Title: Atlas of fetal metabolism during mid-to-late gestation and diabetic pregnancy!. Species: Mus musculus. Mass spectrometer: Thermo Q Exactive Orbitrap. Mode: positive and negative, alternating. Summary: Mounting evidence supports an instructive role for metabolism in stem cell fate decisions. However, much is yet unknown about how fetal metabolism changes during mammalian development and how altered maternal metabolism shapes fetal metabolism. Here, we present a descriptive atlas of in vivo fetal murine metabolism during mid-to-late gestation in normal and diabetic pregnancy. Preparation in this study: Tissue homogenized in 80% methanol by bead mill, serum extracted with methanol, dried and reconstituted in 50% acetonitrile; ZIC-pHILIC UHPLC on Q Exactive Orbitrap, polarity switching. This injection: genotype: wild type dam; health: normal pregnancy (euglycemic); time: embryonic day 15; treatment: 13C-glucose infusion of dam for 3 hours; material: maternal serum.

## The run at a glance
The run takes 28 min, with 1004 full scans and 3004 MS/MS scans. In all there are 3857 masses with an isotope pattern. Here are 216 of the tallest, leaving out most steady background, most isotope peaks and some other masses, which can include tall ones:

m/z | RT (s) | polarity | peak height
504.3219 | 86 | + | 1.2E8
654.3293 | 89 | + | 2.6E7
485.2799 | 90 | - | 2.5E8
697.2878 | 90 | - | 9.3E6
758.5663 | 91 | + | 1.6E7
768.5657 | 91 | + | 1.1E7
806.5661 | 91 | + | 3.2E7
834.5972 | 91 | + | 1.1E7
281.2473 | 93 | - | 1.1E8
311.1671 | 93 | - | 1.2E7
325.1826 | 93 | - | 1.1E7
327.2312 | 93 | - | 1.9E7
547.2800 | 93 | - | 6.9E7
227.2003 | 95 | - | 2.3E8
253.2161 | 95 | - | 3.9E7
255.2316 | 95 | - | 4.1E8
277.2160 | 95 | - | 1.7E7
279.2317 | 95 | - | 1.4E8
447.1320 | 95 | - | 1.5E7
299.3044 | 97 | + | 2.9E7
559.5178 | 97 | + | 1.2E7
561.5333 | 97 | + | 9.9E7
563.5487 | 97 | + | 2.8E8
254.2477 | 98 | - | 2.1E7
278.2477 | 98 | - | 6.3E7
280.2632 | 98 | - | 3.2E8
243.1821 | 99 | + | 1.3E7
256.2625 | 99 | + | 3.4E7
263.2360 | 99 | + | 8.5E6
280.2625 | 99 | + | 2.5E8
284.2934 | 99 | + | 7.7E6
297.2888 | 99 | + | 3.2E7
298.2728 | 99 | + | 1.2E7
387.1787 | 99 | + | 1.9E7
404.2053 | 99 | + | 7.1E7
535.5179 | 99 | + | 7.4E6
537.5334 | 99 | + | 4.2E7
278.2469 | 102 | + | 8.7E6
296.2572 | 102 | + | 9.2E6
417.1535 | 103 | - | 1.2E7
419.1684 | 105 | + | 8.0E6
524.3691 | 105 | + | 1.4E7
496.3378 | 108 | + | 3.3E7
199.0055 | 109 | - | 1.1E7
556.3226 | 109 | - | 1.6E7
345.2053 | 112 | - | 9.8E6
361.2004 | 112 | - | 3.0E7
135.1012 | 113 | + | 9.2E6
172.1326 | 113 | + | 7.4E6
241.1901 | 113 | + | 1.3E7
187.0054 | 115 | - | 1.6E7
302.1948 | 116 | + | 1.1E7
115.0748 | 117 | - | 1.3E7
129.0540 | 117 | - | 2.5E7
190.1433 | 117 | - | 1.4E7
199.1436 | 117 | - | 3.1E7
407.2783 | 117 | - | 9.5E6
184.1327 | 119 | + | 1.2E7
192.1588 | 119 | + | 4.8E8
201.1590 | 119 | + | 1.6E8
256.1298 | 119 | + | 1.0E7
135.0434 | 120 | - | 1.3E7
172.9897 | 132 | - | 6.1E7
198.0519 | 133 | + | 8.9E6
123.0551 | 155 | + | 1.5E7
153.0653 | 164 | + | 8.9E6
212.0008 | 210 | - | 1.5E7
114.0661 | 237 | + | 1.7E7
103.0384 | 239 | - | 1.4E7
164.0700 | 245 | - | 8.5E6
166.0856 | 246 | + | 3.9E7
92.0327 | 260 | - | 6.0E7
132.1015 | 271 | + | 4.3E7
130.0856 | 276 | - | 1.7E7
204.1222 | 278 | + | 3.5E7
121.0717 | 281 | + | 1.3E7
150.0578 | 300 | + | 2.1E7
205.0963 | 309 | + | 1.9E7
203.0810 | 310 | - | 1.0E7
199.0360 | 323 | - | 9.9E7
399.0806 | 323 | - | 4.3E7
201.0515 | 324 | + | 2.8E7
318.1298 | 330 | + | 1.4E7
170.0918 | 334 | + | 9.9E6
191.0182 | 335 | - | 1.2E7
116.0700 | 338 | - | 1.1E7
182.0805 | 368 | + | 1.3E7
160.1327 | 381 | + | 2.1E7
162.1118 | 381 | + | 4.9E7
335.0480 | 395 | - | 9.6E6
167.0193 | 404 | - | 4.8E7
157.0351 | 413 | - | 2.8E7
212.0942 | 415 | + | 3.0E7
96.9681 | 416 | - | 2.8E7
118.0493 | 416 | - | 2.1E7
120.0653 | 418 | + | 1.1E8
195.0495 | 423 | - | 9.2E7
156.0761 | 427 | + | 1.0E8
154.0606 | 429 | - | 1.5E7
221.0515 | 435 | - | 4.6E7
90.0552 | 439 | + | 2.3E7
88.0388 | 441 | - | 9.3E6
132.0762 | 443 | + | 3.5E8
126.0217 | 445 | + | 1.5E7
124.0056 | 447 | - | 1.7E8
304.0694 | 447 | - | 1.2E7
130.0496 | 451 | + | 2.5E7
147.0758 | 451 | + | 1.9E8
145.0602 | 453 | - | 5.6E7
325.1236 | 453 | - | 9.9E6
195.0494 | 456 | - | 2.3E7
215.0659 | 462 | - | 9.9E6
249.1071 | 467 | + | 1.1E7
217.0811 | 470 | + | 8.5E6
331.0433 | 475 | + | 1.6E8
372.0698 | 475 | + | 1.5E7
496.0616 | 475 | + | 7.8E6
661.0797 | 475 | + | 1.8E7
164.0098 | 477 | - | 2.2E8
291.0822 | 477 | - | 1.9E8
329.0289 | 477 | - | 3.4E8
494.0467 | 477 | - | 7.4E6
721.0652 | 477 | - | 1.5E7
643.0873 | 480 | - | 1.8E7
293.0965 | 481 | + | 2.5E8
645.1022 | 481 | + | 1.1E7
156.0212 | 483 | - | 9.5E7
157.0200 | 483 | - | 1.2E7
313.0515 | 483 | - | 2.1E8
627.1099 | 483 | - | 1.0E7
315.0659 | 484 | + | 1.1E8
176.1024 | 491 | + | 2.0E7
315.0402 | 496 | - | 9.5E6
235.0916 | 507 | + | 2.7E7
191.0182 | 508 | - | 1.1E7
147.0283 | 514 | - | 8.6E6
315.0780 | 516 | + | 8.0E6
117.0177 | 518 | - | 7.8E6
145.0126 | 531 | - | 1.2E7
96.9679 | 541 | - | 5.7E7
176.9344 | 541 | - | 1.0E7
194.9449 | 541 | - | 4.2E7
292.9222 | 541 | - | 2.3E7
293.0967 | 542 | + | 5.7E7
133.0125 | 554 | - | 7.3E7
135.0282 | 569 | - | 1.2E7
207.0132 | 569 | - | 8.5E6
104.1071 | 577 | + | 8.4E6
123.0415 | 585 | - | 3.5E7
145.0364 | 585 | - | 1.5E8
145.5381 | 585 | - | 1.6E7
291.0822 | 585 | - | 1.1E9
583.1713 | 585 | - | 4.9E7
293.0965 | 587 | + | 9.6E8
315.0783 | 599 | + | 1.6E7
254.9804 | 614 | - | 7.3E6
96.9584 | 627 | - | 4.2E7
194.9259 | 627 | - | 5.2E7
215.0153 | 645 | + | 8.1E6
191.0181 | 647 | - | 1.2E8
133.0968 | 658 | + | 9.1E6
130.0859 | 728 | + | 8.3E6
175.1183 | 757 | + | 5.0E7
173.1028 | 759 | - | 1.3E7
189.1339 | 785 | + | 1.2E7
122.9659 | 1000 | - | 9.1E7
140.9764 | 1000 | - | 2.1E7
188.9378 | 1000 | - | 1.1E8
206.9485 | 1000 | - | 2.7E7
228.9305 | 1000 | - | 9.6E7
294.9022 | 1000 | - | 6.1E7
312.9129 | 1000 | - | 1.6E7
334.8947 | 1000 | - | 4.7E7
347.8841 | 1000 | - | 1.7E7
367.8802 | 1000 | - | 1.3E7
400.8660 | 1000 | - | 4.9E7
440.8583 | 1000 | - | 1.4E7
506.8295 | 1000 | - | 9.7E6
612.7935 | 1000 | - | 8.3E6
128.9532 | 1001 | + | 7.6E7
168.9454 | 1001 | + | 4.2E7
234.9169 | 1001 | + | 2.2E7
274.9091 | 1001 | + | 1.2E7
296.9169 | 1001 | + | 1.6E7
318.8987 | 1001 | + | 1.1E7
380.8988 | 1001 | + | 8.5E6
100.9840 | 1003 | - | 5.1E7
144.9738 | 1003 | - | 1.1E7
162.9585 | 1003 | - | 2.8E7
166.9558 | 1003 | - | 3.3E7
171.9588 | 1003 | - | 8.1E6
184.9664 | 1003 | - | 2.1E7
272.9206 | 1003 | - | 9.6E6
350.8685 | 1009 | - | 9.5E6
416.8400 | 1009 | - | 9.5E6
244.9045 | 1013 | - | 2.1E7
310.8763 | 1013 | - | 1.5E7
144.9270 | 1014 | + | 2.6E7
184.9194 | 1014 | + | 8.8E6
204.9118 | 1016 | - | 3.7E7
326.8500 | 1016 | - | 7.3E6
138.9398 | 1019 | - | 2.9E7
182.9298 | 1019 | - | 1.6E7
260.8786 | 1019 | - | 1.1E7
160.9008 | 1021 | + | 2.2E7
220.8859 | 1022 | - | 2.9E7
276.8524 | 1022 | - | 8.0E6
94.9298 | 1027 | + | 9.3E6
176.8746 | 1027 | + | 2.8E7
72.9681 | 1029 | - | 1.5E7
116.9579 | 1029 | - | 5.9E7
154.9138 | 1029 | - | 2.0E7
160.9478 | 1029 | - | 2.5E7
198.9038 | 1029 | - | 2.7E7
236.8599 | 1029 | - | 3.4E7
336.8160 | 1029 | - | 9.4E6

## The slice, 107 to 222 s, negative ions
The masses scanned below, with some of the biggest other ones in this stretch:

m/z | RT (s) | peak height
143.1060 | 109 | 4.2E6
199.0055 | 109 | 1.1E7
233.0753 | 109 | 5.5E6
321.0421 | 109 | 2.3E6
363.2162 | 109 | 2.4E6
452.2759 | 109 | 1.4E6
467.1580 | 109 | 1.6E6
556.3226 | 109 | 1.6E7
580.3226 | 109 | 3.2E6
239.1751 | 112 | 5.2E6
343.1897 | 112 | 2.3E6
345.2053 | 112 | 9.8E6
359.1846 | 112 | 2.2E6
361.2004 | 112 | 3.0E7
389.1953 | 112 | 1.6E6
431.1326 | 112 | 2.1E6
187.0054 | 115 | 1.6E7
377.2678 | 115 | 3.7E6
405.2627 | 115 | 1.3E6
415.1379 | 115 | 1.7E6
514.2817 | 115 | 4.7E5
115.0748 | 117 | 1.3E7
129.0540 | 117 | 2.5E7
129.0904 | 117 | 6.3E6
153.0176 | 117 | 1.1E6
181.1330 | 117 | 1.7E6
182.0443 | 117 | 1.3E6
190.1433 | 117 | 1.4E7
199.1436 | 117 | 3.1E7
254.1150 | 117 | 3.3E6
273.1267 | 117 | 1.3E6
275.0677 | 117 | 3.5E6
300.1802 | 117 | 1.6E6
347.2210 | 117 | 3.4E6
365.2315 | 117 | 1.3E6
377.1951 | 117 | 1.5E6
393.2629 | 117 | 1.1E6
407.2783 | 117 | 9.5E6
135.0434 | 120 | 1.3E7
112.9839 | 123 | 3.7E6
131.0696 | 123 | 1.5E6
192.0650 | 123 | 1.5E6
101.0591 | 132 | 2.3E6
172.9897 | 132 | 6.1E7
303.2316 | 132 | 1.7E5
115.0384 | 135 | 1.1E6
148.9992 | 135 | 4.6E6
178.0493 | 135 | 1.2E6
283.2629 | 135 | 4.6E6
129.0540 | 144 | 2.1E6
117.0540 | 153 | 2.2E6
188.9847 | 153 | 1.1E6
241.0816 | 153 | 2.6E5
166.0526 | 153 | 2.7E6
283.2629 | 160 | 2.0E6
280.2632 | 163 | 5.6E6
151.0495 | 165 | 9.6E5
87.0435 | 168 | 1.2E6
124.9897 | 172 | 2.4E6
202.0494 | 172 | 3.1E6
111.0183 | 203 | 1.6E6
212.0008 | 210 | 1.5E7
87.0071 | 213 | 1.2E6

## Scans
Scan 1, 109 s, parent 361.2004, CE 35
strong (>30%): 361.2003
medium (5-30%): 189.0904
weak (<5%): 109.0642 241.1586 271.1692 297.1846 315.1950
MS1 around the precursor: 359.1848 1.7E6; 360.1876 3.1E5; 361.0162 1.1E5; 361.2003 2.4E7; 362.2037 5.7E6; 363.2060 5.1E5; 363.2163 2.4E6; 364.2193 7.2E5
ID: Ion formula C21H29O5-; adduct and structure open. Confidence 0.99. Class: Steroids and steroid derivatives.

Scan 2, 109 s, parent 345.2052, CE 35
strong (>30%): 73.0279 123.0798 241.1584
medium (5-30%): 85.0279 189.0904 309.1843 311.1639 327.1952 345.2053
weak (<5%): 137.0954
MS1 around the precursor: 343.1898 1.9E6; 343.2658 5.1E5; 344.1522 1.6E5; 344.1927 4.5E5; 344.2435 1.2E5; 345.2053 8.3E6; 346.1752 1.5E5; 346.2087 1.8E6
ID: Fragments: 327.1952 C21H27O3-, 311.1639 C20H23O3-, 241.1584 C17H21O-. Level 2: Corticosterone | C21H30O4 | [M-H]- | CC12CC(O)C3C(CCC4=CC(=O)CCC43C)C1CCC2C(=O)CO No standard was run, so an isomer is possible.

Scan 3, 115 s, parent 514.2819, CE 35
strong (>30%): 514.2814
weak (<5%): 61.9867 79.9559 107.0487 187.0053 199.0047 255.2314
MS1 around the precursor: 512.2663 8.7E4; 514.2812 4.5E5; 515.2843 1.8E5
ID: Tentative composition C26H44NO7S-. This scan alone may not settle the call.

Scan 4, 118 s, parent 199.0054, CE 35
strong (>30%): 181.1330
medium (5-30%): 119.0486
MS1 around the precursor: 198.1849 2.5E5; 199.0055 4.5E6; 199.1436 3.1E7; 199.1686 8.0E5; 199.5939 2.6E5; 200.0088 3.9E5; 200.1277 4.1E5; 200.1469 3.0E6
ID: Ion formula C8H7O4S-; adduct and structure open. This scan alone may not settle the call. Some main peaks are unassigned, so the spectrum may be mixed. The spectrum may be mixed.

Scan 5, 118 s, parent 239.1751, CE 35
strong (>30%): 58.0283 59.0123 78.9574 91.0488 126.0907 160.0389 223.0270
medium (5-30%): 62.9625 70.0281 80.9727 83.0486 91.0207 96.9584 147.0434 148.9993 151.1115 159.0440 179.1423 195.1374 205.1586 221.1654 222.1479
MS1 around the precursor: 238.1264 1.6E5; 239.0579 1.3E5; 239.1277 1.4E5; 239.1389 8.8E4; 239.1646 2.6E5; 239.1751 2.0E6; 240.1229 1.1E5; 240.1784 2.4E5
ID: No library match. No confident formula. Mass differences fit H2O to 221.1654.

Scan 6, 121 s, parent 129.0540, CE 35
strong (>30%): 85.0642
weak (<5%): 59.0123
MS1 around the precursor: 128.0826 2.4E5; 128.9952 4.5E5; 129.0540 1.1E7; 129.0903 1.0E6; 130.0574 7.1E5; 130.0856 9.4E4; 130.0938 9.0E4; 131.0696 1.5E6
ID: Ion C6H9O3-, likely [M-H]- of C6H10O3; structure open.

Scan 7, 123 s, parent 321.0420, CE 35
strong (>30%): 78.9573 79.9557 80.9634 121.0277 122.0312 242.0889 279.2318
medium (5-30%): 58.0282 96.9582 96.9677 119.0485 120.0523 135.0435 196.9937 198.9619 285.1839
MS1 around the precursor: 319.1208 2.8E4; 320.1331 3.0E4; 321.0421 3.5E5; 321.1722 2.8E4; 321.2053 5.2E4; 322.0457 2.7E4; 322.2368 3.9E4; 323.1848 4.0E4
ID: Ion C15H13O6S-, likely [M-H]- of C15H14O6S; structure open. Some main peaks are unassigned, so the spectrum may be mixed.

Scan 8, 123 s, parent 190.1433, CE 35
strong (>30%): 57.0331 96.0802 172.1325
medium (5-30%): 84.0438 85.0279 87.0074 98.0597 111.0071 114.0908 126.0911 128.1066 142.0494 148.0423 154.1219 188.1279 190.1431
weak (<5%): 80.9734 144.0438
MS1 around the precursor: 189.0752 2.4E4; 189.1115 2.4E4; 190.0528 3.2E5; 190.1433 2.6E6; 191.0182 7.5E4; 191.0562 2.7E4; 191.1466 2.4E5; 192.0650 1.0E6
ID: Ion formula C9H20NO3-; adduct and structure open. This scan alone may not settle the call.

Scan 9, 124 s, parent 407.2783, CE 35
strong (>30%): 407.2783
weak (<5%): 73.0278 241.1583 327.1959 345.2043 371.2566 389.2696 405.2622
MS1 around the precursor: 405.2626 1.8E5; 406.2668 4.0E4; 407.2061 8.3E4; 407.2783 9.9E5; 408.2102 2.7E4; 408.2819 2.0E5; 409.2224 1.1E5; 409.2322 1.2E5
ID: Ion formula C24H39O5-; adduct and structure open.

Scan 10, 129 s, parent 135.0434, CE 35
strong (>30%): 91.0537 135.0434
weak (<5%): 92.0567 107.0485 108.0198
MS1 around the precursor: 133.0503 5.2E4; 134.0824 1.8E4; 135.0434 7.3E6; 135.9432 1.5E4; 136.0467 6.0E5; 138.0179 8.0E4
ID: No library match. No confident formula. Mass differences fit CO2 to 91.0537. By mass alone: 108.0198 C4H2N3O-.

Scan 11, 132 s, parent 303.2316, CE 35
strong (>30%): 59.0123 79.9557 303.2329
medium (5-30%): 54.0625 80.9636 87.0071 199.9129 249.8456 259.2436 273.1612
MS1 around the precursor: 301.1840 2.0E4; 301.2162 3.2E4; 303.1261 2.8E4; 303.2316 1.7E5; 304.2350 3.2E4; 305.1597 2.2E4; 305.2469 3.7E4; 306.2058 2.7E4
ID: Tentative composition C20H31O2-. Some main peaks are unassigned, so the spectrum may be mixed.

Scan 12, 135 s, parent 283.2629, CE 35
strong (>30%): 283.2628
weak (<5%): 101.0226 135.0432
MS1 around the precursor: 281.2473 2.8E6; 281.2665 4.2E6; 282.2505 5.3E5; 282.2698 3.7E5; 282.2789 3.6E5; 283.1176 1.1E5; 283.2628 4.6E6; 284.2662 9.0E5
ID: Ion formula C18H35O2-; adduct and structure open.

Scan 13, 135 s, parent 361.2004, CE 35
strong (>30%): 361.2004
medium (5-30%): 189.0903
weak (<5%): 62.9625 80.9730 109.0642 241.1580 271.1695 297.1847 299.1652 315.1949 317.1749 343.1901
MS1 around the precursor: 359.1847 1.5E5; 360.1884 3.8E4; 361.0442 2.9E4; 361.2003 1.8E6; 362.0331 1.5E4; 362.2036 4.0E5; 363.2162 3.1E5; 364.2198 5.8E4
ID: Ion formula C21H29O5-; adduct and structure open. Confidence 0.99. Class: Steroids and steroid derivatives.

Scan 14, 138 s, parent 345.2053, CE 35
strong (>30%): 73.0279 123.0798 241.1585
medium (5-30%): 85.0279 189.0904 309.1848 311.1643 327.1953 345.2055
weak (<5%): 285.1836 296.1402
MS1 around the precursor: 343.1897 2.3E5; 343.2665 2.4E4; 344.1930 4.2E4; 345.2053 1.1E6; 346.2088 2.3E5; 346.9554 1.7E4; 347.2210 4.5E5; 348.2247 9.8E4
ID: Losses: H2O (water) to 327.1953, H4O2 (two waters) to 309.1848. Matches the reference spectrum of Corticosterone. Formula C21H30O4, ion [M-H]-, structure CC12CCC(=O)C=C1CCC1C2C(O)CC2(C)C(C(=O)CO)CCC12.

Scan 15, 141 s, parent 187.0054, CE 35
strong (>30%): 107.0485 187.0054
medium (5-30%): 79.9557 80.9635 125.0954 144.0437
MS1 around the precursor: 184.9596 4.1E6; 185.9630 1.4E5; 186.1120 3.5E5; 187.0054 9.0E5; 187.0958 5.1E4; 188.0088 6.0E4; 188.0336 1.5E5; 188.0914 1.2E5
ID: Tentative composition C7H7O4S-. This spectrum alone may not be enough to confirm it. Some main peaks are unassigned, so the spectrum may be mixed.

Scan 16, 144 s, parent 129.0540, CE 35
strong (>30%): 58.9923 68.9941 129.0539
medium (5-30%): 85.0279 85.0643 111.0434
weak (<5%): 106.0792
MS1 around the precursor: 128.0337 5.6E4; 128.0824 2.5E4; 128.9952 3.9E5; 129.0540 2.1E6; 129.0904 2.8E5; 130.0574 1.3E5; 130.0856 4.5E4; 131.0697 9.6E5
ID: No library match. No confident formula. Mass differences fit H2O to 111.0434, CO2 to 85.0643.

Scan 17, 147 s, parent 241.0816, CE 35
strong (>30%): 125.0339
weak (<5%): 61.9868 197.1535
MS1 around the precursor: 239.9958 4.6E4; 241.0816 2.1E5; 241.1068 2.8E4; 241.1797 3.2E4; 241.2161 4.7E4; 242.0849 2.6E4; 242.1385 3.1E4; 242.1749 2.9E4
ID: Likely Thymidine, Cc1cn(C2CC(O)C(CO)O2)c(=O)[nH]c1=O (C10H14N2O5, [M-H]-). Confidence 0.75. Class: Pyrimidine nucleosides.
Candidates for C10H14N2O5 [M-H]-, with the chance of each:
- Thymidine, Cc1cn(C2CC(O)C(CO)O2)c(=O)[nH]c1=O (0.75)
- not listed (0.25)

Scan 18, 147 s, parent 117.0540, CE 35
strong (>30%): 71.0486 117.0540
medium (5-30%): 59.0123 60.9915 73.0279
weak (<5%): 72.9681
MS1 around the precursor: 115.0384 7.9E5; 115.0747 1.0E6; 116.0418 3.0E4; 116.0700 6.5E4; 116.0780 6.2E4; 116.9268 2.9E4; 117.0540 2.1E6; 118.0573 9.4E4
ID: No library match. No confident formula. Mass differences fit CH2O2 to 71.0486, C4H8 to 60.9915.

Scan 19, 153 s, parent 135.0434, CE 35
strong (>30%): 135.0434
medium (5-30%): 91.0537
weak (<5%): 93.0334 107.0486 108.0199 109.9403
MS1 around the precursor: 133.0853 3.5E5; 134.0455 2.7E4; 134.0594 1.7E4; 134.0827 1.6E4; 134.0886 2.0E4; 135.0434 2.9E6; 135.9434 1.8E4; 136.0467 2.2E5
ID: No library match. No confident formula. Mass differences fit CO to 107.0486, CO2 to 91.0537. By mass alone: 108.0199 C4H2N3O-.

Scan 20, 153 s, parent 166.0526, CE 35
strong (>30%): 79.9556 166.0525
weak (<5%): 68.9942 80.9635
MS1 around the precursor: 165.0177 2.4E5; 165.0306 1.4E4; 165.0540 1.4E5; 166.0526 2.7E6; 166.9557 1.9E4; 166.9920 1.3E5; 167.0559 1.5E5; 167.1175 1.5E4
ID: Likely inorganic or metal-containing ion. This scan alone may not settle the call. Confidence 0.78.

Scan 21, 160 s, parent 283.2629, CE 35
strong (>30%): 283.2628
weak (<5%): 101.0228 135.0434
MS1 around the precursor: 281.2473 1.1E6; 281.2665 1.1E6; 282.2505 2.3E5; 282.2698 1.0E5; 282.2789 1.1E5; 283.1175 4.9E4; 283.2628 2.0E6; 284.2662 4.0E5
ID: Ion formula C18H35O2-; adduct and structure open.

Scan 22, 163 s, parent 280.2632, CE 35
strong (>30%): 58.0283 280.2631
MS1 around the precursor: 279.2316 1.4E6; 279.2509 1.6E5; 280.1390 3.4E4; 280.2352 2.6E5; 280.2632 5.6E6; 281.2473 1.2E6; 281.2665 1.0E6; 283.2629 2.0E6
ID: Tentative composition C18H34NO-.

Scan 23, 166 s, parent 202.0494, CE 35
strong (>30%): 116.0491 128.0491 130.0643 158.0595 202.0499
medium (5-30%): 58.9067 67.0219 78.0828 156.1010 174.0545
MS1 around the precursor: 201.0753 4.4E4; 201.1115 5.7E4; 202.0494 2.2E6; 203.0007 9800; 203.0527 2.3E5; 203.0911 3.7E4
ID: Tentatively Indole-3-pyrubate, O=C(O)C(=O)Cc1c[nH]c2ccccc12 (C11H9NO3, [M-H]-).

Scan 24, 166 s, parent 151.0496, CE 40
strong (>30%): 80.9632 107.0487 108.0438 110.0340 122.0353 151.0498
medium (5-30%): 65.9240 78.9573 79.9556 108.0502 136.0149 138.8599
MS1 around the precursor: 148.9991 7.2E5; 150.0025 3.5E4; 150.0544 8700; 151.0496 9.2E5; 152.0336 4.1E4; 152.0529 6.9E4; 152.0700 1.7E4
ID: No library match. No confident formula. Mass differences fit HNCO to 108.0438. By mass alone: 122.0353 C5H4N3O-.

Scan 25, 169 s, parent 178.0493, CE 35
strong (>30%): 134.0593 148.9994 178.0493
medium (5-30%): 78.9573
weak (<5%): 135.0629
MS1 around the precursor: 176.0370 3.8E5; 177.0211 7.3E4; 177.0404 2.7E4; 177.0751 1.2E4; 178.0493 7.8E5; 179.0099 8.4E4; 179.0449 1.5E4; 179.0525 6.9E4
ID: Tentative composition C9H8NO3-. This spectrum alone may not be enough to confirm it.

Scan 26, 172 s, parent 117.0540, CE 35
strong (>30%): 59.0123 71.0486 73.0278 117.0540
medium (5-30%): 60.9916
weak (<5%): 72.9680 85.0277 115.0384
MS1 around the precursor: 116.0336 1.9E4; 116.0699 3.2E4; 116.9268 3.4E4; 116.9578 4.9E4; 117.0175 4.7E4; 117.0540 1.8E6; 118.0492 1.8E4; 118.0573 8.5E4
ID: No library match. No confident formula. Mass differences fit CH2O2 to 71.0486, C4H8 to 60.9916.

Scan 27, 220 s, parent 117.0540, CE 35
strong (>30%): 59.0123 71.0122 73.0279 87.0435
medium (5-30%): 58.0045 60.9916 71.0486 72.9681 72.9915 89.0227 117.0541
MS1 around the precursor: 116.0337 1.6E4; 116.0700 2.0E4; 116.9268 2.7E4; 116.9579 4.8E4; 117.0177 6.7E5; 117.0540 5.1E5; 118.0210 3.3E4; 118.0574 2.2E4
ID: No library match. No confident formula. Mass differences fit CH2O to 87.0435, C2H6O to 71.0122. The spectrum may be mixed.

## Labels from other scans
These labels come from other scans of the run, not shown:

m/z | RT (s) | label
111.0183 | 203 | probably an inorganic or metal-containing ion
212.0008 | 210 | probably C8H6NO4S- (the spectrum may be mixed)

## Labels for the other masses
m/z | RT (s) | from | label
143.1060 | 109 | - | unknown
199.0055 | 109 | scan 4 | probably C8H7O4S- (the spectrum may be mixed)
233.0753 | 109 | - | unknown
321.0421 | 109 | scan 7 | probably C15H14O6S [M-H]- (the spectrum may be mixed)
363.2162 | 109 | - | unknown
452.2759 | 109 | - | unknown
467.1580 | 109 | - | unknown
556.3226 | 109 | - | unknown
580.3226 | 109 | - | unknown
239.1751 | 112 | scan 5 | unknown
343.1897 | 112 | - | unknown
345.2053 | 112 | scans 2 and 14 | putatively Corticosterone, C21H30O4 [M-H]-
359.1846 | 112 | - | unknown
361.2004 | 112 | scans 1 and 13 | C21H29O5-
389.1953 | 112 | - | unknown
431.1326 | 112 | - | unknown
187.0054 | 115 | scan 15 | tentatively C7H7O4S- (the spectrum may be mixed)
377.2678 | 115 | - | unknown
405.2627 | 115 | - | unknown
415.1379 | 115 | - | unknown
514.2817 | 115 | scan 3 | tentatively C26H44NO7S-
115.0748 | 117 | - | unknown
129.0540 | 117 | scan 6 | probably C6H10O3 [M-H]-
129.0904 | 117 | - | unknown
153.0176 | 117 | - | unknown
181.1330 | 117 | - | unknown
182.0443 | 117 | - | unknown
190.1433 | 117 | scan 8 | probably C9H20NO3-
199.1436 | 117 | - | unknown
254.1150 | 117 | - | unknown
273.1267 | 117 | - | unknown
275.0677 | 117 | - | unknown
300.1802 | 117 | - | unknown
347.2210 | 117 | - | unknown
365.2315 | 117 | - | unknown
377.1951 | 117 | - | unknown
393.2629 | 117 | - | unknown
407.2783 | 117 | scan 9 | probably C24H39O5-
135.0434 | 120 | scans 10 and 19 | unknown
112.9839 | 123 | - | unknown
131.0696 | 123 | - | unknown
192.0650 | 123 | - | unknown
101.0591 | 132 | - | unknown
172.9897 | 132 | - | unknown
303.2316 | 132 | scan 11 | tentatively C20H31O2- (the spectrum may be mixed)
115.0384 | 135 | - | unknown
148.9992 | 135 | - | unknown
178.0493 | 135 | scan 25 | tentatively C9H8NO3-
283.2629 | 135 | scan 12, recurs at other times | probably C18H35O2- (perhaps background, or a peak's tail)
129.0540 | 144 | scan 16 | unknown
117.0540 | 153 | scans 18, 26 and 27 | unknown
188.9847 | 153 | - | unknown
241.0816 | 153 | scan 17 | likely Thymidine, C10H14N2O5 [M-H]-
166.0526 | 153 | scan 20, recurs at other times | probably an inorganic or metal-containing ion (perhaps background, or a peak's tail)
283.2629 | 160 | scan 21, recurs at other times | probably C18H35O2- (perhaps background, or a peak's tail)
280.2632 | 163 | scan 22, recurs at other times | tentatively C18H34NO- (perhaps background, or a peak's tail)
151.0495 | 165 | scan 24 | unknown
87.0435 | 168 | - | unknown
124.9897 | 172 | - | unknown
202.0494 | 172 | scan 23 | tentatively Indole-3-pyrubate, C11H9NO3 [M-H]-
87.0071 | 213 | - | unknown